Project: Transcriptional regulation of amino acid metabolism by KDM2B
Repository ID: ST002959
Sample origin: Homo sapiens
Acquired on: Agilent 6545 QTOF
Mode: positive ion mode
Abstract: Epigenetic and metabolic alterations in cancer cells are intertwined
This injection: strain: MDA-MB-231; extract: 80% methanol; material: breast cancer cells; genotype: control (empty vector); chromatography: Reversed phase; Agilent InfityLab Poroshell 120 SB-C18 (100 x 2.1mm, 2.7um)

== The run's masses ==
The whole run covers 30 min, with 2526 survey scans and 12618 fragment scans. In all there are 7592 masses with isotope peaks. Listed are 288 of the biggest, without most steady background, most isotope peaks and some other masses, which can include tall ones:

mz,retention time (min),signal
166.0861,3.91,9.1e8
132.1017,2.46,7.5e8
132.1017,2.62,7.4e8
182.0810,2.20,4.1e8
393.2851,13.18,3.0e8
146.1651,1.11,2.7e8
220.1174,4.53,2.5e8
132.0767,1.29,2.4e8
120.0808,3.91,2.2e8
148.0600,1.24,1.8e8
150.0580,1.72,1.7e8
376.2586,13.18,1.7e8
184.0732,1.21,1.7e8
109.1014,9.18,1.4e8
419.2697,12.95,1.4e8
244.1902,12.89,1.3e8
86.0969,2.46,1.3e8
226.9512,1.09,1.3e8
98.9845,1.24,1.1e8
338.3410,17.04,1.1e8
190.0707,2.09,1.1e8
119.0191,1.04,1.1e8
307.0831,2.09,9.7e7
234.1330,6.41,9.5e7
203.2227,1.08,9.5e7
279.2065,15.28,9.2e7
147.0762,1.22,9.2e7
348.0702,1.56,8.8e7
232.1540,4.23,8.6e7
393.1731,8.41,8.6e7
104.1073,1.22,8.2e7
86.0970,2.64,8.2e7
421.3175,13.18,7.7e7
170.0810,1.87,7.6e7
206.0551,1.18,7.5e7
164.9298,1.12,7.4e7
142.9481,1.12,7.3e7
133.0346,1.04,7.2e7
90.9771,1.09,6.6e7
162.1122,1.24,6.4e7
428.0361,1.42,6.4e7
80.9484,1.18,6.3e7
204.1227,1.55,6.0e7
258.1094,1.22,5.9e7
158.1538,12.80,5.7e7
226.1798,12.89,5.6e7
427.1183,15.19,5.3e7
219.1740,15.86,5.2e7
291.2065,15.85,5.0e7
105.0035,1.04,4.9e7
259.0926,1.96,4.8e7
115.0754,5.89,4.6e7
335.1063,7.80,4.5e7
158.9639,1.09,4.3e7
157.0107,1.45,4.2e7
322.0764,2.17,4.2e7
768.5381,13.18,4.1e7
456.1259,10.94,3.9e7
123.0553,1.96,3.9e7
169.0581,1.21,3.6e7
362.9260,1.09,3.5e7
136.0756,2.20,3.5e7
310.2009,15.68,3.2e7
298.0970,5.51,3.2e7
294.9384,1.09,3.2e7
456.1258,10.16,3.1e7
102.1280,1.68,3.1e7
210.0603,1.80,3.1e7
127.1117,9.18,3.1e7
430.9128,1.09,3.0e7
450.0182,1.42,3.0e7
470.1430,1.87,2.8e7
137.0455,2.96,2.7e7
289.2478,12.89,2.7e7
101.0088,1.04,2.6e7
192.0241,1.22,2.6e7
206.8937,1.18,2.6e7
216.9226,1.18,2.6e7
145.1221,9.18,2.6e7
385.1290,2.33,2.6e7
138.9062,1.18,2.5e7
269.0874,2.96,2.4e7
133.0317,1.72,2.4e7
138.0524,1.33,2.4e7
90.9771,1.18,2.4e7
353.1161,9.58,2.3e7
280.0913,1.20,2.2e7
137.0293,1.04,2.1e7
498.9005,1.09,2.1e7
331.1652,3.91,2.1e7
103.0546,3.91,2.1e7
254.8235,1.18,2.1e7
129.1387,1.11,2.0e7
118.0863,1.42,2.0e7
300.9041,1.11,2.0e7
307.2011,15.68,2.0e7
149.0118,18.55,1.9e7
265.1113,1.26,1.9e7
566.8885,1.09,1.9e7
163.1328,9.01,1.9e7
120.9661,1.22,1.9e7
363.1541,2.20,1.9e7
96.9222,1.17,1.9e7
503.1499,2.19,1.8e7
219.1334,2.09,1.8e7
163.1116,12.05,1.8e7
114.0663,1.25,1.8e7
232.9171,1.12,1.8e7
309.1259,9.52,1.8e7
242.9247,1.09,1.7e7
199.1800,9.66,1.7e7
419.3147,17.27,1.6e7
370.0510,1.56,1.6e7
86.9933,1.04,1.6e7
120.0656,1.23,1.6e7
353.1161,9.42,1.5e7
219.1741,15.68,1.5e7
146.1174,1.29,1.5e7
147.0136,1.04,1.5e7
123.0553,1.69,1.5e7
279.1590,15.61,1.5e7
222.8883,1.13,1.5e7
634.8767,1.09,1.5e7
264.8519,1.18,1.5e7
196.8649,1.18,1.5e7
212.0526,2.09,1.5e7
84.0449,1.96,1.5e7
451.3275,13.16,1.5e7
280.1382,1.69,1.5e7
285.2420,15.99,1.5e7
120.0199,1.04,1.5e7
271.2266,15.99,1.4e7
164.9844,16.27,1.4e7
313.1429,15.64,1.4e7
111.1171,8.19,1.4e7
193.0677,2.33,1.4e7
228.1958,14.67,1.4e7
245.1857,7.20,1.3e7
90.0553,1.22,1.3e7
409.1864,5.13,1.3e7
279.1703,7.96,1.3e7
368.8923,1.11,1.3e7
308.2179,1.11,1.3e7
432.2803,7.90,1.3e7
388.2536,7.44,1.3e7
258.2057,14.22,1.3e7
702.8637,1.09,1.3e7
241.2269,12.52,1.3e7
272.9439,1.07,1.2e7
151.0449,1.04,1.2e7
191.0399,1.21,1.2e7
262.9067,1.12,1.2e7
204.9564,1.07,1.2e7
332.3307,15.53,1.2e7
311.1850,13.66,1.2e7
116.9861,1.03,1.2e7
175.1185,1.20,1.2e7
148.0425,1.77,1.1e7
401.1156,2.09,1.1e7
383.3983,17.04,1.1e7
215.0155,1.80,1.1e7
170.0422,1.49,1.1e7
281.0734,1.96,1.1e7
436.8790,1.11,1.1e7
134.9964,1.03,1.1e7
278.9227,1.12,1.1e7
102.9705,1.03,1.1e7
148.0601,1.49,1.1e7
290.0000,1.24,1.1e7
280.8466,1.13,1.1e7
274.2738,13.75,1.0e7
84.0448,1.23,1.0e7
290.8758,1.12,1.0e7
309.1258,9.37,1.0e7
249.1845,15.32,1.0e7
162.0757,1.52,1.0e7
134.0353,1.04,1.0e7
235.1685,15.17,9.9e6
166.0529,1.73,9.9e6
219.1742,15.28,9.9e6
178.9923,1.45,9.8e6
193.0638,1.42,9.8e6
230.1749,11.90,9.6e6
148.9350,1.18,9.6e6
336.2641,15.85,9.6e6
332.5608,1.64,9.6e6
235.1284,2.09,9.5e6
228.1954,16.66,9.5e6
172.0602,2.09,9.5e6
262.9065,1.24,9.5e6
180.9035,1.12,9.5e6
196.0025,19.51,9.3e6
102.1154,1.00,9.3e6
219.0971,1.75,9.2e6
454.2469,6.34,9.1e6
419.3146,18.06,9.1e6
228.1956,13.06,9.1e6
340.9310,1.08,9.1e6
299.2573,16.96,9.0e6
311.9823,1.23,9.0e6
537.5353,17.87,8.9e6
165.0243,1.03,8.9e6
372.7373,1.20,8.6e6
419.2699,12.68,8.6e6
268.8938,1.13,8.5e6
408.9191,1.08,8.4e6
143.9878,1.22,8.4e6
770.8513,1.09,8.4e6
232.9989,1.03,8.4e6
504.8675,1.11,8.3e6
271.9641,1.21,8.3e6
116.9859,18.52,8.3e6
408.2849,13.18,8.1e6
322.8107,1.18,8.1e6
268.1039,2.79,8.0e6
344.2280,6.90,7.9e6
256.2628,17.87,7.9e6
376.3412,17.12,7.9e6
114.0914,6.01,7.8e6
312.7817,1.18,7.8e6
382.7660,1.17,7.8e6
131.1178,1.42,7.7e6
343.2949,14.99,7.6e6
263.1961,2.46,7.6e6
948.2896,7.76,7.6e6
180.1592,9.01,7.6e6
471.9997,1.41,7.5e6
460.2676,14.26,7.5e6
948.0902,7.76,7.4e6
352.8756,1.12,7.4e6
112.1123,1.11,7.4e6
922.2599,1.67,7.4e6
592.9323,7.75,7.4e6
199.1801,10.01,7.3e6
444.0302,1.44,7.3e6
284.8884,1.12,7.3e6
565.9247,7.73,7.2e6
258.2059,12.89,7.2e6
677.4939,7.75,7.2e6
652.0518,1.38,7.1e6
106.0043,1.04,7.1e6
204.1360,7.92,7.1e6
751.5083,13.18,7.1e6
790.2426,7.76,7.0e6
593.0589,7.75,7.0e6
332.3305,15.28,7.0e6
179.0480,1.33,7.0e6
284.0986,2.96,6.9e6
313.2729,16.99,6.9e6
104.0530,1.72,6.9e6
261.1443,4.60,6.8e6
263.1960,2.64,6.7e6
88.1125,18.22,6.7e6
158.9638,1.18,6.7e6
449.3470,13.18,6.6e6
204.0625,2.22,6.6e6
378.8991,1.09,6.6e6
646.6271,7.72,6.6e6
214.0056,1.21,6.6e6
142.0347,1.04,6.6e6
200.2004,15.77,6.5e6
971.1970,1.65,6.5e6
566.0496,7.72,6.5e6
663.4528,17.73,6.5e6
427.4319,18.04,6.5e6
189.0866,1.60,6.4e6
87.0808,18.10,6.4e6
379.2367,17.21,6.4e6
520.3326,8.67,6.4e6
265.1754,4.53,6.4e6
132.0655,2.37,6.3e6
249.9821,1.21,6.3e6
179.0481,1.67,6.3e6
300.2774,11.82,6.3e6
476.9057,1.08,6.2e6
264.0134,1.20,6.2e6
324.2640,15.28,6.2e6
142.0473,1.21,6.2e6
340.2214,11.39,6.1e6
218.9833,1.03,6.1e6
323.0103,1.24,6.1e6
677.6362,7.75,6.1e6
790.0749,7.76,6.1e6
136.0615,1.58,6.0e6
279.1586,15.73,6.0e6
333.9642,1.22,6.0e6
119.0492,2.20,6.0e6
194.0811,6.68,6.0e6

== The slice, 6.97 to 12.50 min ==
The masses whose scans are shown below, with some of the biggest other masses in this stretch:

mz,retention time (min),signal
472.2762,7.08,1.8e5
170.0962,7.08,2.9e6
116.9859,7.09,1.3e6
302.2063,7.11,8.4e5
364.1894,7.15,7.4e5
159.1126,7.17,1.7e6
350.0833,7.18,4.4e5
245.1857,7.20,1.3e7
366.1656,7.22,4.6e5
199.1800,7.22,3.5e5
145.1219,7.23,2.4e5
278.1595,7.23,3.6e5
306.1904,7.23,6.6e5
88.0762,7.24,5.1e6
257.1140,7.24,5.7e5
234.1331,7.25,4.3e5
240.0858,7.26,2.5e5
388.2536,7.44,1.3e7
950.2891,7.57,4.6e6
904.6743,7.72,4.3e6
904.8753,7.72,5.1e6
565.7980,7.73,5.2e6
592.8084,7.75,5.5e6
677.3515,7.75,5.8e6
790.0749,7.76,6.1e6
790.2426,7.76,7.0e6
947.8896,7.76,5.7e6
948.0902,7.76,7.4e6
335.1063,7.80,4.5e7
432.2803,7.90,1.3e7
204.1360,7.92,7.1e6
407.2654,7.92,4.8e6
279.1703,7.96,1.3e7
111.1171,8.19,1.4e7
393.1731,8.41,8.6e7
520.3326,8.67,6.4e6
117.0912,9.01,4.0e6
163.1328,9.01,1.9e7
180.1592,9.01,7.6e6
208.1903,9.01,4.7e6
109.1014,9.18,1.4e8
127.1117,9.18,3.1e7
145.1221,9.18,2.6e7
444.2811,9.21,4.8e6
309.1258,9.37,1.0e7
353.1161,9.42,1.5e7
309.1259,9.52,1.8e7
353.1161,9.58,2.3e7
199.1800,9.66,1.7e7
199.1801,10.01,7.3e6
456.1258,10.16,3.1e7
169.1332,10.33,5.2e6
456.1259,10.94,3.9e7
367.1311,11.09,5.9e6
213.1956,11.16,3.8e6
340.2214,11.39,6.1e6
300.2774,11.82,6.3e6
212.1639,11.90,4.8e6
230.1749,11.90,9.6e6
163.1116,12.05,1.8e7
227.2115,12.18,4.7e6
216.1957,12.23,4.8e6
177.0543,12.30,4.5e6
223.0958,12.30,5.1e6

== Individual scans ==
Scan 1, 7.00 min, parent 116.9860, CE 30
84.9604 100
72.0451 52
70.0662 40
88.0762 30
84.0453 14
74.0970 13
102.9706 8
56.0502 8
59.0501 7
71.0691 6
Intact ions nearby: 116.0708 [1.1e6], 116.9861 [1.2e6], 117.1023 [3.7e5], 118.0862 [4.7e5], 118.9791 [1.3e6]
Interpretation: Mass differences fit CH4O to 84.9604. No formula scored well. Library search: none.

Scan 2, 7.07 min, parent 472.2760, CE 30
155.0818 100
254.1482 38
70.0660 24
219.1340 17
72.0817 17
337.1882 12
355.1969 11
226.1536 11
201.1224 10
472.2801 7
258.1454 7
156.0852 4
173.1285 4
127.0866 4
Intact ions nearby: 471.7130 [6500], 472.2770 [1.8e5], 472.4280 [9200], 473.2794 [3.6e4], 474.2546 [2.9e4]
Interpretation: C21H38N5O7+; most likely C21H37N5O7 as [M+H]+. No structure assigned. A better scan would help confirm this. Estimated probability 0.92.
Assigned peaks:
  70.0660: C4H8N+
  72.0817: C4H10N+
  127.0866: C6H11N2O+
  155.0818: C7H11N2O2+
  173.1285: C8H17N2O2+
  219.1340: C9H19N2O4+
  258.1454: C11H20N3O4+
  337.1882: C16H25N4O4+
  472.2801: C21H38N5O7+ precursor
Chance of each structure for C21H37N5O7 [M+H]+:
  CCC(C)C(NC(=O)C(NC(=O)CNC(=O)C1CCCN1)C(C)C)C(=O)NC(CO)C(=O)O (in silico): 9%
  CC(C)CC(NC(=O)C(NC(=O)CNC(=O)C1CCCN1)C(C)C)C(=O)NC(CO)C(=O)O (in silico): 4%
  not listed: 87%

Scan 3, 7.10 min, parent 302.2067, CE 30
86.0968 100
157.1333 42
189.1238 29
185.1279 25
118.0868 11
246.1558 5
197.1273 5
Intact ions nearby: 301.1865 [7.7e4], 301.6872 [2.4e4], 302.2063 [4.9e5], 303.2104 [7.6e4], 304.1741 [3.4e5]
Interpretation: [M+H]+ of C14H27N3O4; a weak lead is Ala-Ile-Val, CCC(C)C(NC(=O)C(C)N)C(=O)NC(C(=O)O)C(C)C or something close to it. Estimated probability 0.56.
Assigned peaks:
  86.0968: C5H12N+
  118.0868: C5H12NO2+
  157.1333: C8H17N2O+
  189.1238: C8H17N2O3+

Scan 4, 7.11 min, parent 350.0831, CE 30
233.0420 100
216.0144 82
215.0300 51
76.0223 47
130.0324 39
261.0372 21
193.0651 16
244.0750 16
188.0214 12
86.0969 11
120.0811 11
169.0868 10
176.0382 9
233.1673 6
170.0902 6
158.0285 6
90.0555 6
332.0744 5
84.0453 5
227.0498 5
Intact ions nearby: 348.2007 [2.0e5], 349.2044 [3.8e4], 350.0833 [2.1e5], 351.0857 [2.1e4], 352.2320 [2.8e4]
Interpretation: Small ions: 169.0868 C9H13O3+, 120.0811 C8H10N+, 90.0555 C3H8NO2+, 86.0969 C5H12N+. No formula scored well. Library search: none.

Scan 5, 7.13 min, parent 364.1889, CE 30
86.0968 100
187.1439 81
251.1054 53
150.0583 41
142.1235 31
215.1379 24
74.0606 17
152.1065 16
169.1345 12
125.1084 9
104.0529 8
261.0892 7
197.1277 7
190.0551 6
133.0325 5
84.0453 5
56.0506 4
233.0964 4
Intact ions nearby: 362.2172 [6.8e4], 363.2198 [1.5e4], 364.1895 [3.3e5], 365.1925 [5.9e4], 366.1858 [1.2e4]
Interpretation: [M+H]+ of C15H29N3O5S; a weak lead is Thr-Ile-Met, CCC(C)C(NC(=O)C(N)C(C)O)C(=O)NC(CCSC)C(=O)O or something close to it. Estimated probability 0.52.
Assigned peaks:
  56.0506: C3H6N+
  74.0606: C3H8NO+
  84.0453: C4H6NO+
  86.0968: C5H12N+
  104.0529: C4H10NS+
  125.1084: C7H13N2+
  133.0325: C5H9O2S+
  142.1235: C8H16NO+
  150.0583: C5H12NO2S+
  152.1065: C9H14NO+
  169.1345: C9H17N2O+
  187.1439: C9H19N2O2+
  233.0964: C9H17N2O3S+

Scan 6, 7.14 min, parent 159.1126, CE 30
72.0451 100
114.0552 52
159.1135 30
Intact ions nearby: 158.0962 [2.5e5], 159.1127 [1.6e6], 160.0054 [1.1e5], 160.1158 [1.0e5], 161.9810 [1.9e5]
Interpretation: [M+H]+ of C7H14N2O2; a weak lead is N,N-dimethylmorpholine-4-carboxamide, CN(C)C(=O)N1CCOCC1 or something close to it. Estimated probability 0.51.
Assigned peaks:
  72.0451: C3H6NO+ (C4H9NO lost)
  114.0552: C5H8NO2+ (C2H7N lost)
  159.1135: C7H15N2O2+ precursor
Chance of each structure for C7H14N2O2 [M+H]+:
  N,N-dimethylmorpholine-4-carboxamide, CN(C)C(=O)N1CCOCC1: 40%
  not listed: 60%

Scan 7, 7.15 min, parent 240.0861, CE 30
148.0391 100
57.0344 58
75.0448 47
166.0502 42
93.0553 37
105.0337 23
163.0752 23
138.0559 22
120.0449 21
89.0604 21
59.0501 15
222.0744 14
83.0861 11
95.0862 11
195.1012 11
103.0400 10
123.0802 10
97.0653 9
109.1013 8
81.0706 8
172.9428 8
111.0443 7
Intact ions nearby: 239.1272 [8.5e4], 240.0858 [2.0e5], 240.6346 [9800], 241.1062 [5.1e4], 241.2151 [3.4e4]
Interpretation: C11H14NO5+; most likely C11H13NO5 as [M+H]+. No structure assigned. Estimated probability 0.86.
Assigned peaks:
  57.0344: C3H5O+
  59.0501: C3H7O+
  75.0448: C3H7O2+
  81.0706: C6H9+
  83.0861: C6H11+
  89.0604: C4H9O2+
  93.0553: C3H9O3+
  95.0862: C7H11+
  97.0653: C6H9O+
  103.0400: C4H7O3+
  105.0337: C7H5O+
  109.1013: C8H13+
  111.0443: C6H7O2+
  120.0449: C7H6NO+
  123.0802: C8H11O+
  138.0559: C7H8NO2+
  148.0391: C8H6NO2+ (C3H8O3 lost)
  163.0752: C10H11O2+ (CH3NO3 lost)
  166.0502: C8H8NO3+ (C3H6O2 lost)

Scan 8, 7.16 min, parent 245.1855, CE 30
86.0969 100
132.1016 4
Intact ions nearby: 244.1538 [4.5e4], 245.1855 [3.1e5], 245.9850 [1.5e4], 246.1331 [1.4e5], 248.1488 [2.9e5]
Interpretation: C12H25N2O3+; most likely C12H24N2O3 as [M+H]+. No structure assigned. Estimated probability 1.00.
Assigned peaks:
  86.0969: C5H12N+
  132.1016: C6H14NO2+
Chance of each structure for C12H24N2O3 [M+H]+:
  Isoleucylisoleucine, CCC(C)C(N)C(=O)NC(C(=O)O)C(C)CC: 6%
  Leucylleucine, CC(C)CC(N)C(=O)NC(CC(C)C)C(=O)O: 5%
  H-Leu-Ile-OH, CCC(C)C(NC(=O)C(N)CC(C)C)C(=O)O: 5%
  H-Ile-Leu-OH, CCC(C)C(N)C(=O)NC(CC(C)C)C(=O)O: 4%
  not listed: 80%

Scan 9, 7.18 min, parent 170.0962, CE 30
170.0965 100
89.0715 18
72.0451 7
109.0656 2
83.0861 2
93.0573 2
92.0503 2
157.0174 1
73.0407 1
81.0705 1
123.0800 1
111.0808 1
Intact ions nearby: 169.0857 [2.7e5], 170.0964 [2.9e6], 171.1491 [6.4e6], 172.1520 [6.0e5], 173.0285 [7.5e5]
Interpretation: Composition C12H12N+; not identified further.

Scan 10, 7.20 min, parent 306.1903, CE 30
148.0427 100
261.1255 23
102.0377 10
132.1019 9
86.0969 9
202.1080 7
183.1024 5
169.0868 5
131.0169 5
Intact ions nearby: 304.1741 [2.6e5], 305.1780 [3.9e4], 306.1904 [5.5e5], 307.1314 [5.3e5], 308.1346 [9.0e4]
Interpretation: Ion formula probably C14H28NO6+. A better scan would help confirm this. Much of the strong signal is not assigned to this ion.

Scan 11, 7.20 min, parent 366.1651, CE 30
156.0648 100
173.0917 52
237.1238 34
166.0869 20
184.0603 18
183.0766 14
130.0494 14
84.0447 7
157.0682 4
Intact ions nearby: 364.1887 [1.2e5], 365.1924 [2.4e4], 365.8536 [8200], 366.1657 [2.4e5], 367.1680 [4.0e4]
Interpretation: C17H24N3O6+; most likely C17H23N3O6 as [M+H]+. No structure assigned. Estimated probability 1.00.
Assigned peaks:
  84.0447: C4H6NO+
  130.0494: C5H8NO3+
  166.0869: C9H12NO2+
  173.0917: C7H13N2O3+
  183.0766: C8H11N2O3+
  184.0603: C8H10NO4+
  237.1238: C12H17N2O3+
Chance of each structure for C17H23N3O6 [M+H]+:
  CC(NC(CCC(N)=O)C(=O)O)C(=O)NC(Cc1ccccc1)C(=O)O (in silico): 13%
  not listed: 87%

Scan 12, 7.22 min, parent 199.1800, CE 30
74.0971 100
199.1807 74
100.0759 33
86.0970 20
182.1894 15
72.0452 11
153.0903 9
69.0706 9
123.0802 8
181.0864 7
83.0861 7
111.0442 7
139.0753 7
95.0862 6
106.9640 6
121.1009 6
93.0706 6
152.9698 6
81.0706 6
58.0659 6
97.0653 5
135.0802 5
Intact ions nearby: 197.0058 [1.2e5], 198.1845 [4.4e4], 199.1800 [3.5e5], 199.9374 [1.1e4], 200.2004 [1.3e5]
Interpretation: C11H23N2O+; most likely C11H22N2O as [M+H]+. No structure assigned. Estimated probability 0.89.
Assigned peaks:
  58.0659: C3H8N+
  69.0706: C5H9+
  72.0452: C3H6NO+
  74.0971: C4H12N+
  81.0706: C6H9+
  83.0861: C6H11+
  86.0970: C5H12N+
  93.0706: C7H9+
  95.0862: C7H11+
  97.0653: C6H9O+
  100.0759: C5H10NO+ (C6H13N lost)
  121.1009: C9H13+
  199.1807: C11H23N2O+ precursor
Chance of each structure for C11H22N2O [M+H]+:
  3-cyclohexyl-1,1-diethylurea, CCN(CC)C(=O)NC1CCCCC1: 42%
  3-(cyclopentylmethyl)-1,1-diethylurea, CCN(CC)C(=O)NCC1CCCC1: 6%
  not listed: 52%

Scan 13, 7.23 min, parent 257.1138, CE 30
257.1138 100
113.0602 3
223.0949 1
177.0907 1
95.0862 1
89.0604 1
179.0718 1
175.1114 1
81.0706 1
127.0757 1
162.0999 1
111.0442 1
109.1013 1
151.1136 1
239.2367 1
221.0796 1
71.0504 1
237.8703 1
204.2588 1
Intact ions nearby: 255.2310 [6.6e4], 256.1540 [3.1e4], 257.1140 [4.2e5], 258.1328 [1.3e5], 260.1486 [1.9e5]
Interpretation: Small ions: 127.0757 C7H11O2+, 113.0602 C6H9O2+, 111.0442 C6H7O2+, 109.1013 C8H13+, 95.0862 C7H11+, 89.0604 C4H9O2+, 81.0706 C6H9+. Commonly read as 89.0604 (polyethylene glycol unit), though other structures fit. No formula scored well. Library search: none.

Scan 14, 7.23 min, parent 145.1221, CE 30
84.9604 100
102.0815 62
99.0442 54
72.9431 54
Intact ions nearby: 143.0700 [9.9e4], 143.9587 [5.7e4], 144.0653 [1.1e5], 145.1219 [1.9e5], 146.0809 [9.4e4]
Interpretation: C8H17O2+; most likely C8H16O2 as [M+H]+. No structure assigned. Much of the strong signal is not assigned to this ion.

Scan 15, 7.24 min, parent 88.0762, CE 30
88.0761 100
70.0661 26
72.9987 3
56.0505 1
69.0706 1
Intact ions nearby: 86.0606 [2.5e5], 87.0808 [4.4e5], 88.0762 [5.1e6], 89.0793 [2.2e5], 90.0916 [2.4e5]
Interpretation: Composition C4H10NO+; not identified further. Estimated probability 0.92.
Assigned peaks:
  56.0505: C3H6N+ (CH4O lost)
  70.0661: C4H8N+ (H2O lost)
  88.0761: C4H10NO+ precursor
Chance of each structure:
  Diethanolamine, OCCNCCO as [M+H-H2O]+: 28%
  1,2-dimethylaziridin-2-ol, CN1CC1(C)O as [M+H]+: 5%
  2-(1-Aziridinyl)ethanol, OCCN1CC1 as [M+H]+: 4%
  not listed: 63%

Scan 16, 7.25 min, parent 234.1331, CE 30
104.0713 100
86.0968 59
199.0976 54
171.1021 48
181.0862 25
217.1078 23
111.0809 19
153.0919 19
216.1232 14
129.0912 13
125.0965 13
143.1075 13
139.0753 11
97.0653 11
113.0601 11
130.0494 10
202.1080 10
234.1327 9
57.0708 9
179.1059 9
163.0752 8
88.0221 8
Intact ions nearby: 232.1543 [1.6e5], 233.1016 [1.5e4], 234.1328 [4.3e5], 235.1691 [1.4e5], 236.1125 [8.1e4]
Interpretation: Composition C10H20NO5+; not identified further. Estimated probability 1.00.
Assigned peaks:
  57.0708: C4H9+
  97.0653: C6H9O+
  111.0809: C7H11O+
  113.0601: C6H9O2+
  125.0965: C8H13O+
  129.0912: C7H13O2+
  139.0753: C8H11O2+
  143.1075: C8H15O2+ (C2H5NO3 lost)
  153.0919: C9H13O2+
  163.0752: C10H11O2+
  171.1021: C9H15O3+ (CH5NO2 lost)
  181.0862: C10H13O3+ (2 H2O + NH3 lost)
  199.0976: C10H15O4+ (H2O + NH3 lost)
  202.1080: C9H16NO4+ (CH4O lost)
  216.1232: C10H18NO4+ (H2O lost)
  217.1078: C10H17O5+ (NH3 lost)
  234.1327: C10H20NO5+ precursor

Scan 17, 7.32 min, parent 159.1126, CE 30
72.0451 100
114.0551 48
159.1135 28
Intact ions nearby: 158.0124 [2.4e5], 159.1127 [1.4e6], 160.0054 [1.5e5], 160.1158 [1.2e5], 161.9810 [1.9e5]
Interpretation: Composition C7H15N2O2+; not identified further. Estimated probability 1.00.
Assigned peaks:
  72.0451: C3H6NO+ (C4H9NO lost)
  114.0551: C5H8NO2+ (C2H7N lost)
  159.1135: C7H15N2O2+ precursor

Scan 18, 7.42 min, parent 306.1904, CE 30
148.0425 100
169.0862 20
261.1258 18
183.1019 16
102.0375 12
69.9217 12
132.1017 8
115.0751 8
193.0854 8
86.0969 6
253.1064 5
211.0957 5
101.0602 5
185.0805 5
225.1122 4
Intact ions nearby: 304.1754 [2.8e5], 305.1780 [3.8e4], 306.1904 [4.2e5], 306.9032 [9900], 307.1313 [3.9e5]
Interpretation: Composition C14H28NO6+; not identified further. This ion alone may not settle the call. Much of the strong signal is not assigned to this ion.

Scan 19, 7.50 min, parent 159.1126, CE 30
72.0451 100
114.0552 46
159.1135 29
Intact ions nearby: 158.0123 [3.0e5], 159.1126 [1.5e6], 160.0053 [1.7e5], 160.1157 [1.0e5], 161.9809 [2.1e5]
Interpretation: [M+H]+ of C7H14N2O2; a weak lead is N,N-dimethylmorpholine-4-carboxamide, CN(C)C(=O)N1CCOCC1 or something close to it. Estimated probability 0.51.
Assigned peaks:
  72.0451: C3H6NO+ (C4H9NO lost)
  114.0552: C5H8NO2+ (C2H7N lost)
  159.1135: C7H15N2O2+ precursor
Chance of each structure for C7H14N2O2 [M+H]+:
  N,N-dimethylmorpholine-4-carboxamide, CN(C)C(=O)N1CCOCC1: 39%
  not listed: 61%

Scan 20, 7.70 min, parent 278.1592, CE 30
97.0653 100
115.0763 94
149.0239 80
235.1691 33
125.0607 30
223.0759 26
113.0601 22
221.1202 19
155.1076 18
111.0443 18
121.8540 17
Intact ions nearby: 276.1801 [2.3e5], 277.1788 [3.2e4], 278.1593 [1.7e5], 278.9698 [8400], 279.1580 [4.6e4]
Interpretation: Ion formula probably C12H24NO6+. Estimated probability 0.80.
Assigned peaks:
  97.0653: C6H9O+
  111.0443: C6H7O2+
  113.0601: C6H9O2+
  115.0763: C6H11O2+
  125.0607: C7H9O2+
  149.0239: C8H5O3+
  155.1076: C9H15O2+

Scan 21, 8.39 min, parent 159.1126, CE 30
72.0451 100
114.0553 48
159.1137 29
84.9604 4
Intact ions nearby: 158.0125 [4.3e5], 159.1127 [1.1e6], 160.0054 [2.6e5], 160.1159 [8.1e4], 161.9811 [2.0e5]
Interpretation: Composition C7H15N2O2+; not identified further. Estimated probability 1.00.
Assigned peaks:
  72.0451: C3H6NO+ (C4H9NO lost)
  114.0553: C5H8NO2+ (C2H7N lost)
  159.1137: C7H15N2O2+ precursor

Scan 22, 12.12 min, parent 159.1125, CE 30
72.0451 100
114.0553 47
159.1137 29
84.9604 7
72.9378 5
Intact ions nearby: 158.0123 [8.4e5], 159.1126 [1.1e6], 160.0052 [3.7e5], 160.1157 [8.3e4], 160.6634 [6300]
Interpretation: [M+H]+ of C7H14N2O2; best candidate, uncertain: N,N-dimethylmorpholine-4-carboxamide, CN(C)C(=O)N1CCOCC1. Estimated probability 0.55.
Assigned peaks:
  72.0451: C3H6NO+ (C4H9NO lost)
  114.0553: C5H8NO2+ (C2H7N lost)
  159.1137: C7H15N2O2+ precursor
Chance of each structure for C7H14N2O2 [M+H]+:
  N,N-dimethylmorpholine-4-carboxamide, CN(C)C(=O)N1CCOCC1: 55%
  not listed: 45%

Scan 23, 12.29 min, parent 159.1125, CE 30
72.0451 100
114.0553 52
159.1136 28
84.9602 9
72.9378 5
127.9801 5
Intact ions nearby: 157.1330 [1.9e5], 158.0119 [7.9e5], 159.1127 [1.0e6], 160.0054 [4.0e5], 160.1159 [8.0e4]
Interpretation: [M+H]+ of C7H14N2O2; best candidate, uncertain: N,N-dimethylmorpholine-4-carboxamide, CN(C)C(=O)N1CCOCC1. Estimated probability 0.55.
Assigned peaks:
  72.0451: C3H6NO+ (C4H9NO lost)
  114.0553: C5H8NO2+ (C2H7N lost)
  159.1136: C7H15N2O2+ precursor
Chance of each structure for C7H14N2O2 [M+H]+:
  N,N-dimethylmorpholine-4-carboxamide, CN(C)C(=O)N1CCOCC1: 55%
  not listed: 45%

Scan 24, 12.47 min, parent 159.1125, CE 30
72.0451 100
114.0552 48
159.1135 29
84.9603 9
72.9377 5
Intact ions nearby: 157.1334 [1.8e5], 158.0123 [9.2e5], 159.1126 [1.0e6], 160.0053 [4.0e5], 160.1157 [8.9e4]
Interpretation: [M+H]+ of C7H14N2O2; best candidate, uncertain: N,N-dimethylmorpholine-4-carboxamide, CN(C)C(=O)N1CCOCC1. Estimated probability 0.55.
Assigned peaks:
  72.0451: C3H6NO+ (C4H9NO lost)
  114.0552: C5H8NO2+ (C2H7N lost)
  159.1135: C7H15N2O2+ precursor
Chance of each structure for C7H14N2O2 [M+H]+:
  N,N-dimethylmorpholine-4-carboxamide, CN(C)C(=O)N1CCOCC1: 55%
  not listed: 45%

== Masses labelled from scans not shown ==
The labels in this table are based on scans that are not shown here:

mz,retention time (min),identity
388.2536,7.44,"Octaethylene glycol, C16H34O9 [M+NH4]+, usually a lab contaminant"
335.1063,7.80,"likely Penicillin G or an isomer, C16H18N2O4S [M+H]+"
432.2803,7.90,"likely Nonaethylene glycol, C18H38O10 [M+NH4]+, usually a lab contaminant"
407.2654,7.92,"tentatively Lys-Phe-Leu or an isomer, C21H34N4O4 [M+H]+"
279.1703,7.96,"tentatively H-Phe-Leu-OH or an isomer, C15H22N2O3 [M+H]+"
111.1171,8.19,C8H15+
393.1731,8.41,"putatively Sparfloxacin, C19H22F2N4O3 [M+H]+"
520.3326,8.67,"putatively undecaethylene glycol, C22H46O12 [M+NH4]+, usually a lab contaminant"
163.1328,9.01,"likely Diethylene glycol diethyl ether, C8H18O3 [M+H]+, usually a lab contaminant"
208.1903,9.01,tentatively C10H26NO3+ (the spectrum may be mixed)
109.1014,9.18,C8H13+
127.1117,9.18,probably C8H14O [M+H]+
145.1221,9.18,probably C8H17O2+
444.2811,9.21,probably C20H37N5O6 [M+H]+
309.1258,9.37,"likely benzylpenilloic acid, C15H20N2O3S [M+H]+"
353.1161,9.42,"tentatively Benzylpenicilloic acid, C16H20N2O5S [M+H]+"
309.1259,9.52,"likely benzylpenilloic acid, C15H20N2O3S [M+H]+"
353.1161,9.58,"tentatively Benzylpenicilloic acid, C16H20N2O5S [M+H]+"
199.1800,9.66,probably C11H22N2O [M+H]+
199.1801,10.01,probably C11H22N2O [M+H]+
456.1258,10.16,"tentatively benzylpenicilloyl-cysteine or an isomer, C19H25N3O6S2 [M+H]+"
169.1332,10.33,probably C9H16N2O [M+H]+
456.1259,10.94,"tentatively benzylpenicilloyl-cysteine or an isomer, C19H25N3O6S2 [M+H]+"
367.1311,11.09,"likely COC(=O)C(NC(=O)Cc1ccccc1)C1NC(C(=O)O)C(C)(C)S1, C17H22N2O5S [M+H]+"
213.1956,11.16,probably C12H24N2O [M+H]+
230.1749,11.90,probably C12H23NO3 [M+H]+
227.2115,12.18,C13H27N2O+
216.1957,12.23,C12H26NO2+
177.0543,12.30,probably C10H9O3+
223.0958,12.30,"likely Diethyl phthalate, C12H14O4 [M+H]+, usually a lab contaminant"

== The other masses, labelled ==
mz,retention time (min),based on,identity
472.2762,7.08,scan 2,probably C21H37N5O7 [M+H]+
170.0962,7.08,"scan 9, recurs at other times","probably C12H12N+ (perhaps background, or a peak's tail)"
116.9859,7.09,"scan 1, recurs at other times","not assigned (perhaps background, or a peak's tail)"
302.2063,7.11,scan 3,"tentatively Ala-Ile-Val or an isomer, C14H27N3O4 [M+H]+"
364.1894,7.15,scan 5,"tentatively Thr-Ile-Met or an isomer, C15H29N3O5S [M+H]+"
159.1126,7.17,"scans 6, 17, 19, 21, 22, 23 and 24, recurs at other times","tentatively N,N-dimethylmorpholine-4-carboxamide or an isomer, C7H14N2O2 [M+H]+ (perhaps background, or a peak's tail)"
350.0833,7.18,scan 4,not assigned
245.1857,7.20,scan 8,probably C12H24N2O3 [M+H]+
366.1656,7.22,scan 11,probably C17H23N3O6 [M+H]+
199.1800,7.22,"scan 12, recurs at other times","probably C11H22N2O [M+H]+ (perhaps background, or a peak's tail)"
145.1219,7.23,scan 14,probably C8H16O2 [M+H]+ (the spectrum may be mixed)
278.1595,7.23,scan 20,tentatively C12H24NO6+
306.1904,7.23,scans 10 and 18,tentatively C14H28NO6+ (the spectrum may be mixed)
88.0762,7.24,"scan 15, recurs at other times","C4H10NO+ (perhaps background, or a peak's tail)"
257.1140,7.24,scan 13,not assigned
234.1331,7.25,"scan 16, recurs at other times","C10H20NO5+ (perhaps background, or a peak's tail)"
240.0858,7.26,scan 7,probably C11H13NO5 [M+H]+
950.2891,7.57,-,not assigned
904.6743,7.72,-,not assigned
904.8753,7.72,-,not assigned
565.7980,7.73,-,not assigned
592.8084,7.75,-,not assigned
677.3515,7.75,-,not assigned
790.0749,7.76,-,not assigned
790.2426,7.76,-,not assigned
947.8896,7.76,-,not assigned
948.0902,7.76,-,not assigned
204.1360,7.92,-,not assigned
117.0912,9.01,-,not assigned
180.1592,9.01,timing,"probably [M+NH4]+ of the molecule that gives 163.1328 (likely Diethylene glycol diethyl ether), usually a lab contaminant"
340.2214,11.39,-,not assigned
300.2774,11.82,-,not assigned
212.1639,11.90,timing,probably [M+H-H2O]+ of the molecule that gives 230.1749 (C12H23NO3)
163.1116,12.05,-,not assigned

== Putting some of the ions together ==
- At 9.01 min, 2 masses probably come from one molecule, likely Diethylene glycol diethyl ether (C8H18O3), usually a lab contaminant: 163.1328 [M+H]+ and 180.1592 [M+NH4]+.
- At 11.90 min, 2 masses probably come from one molecule, C12H23NO3: 230.1749 [M+H]+ and 212.1639 [M+H-H2O]+.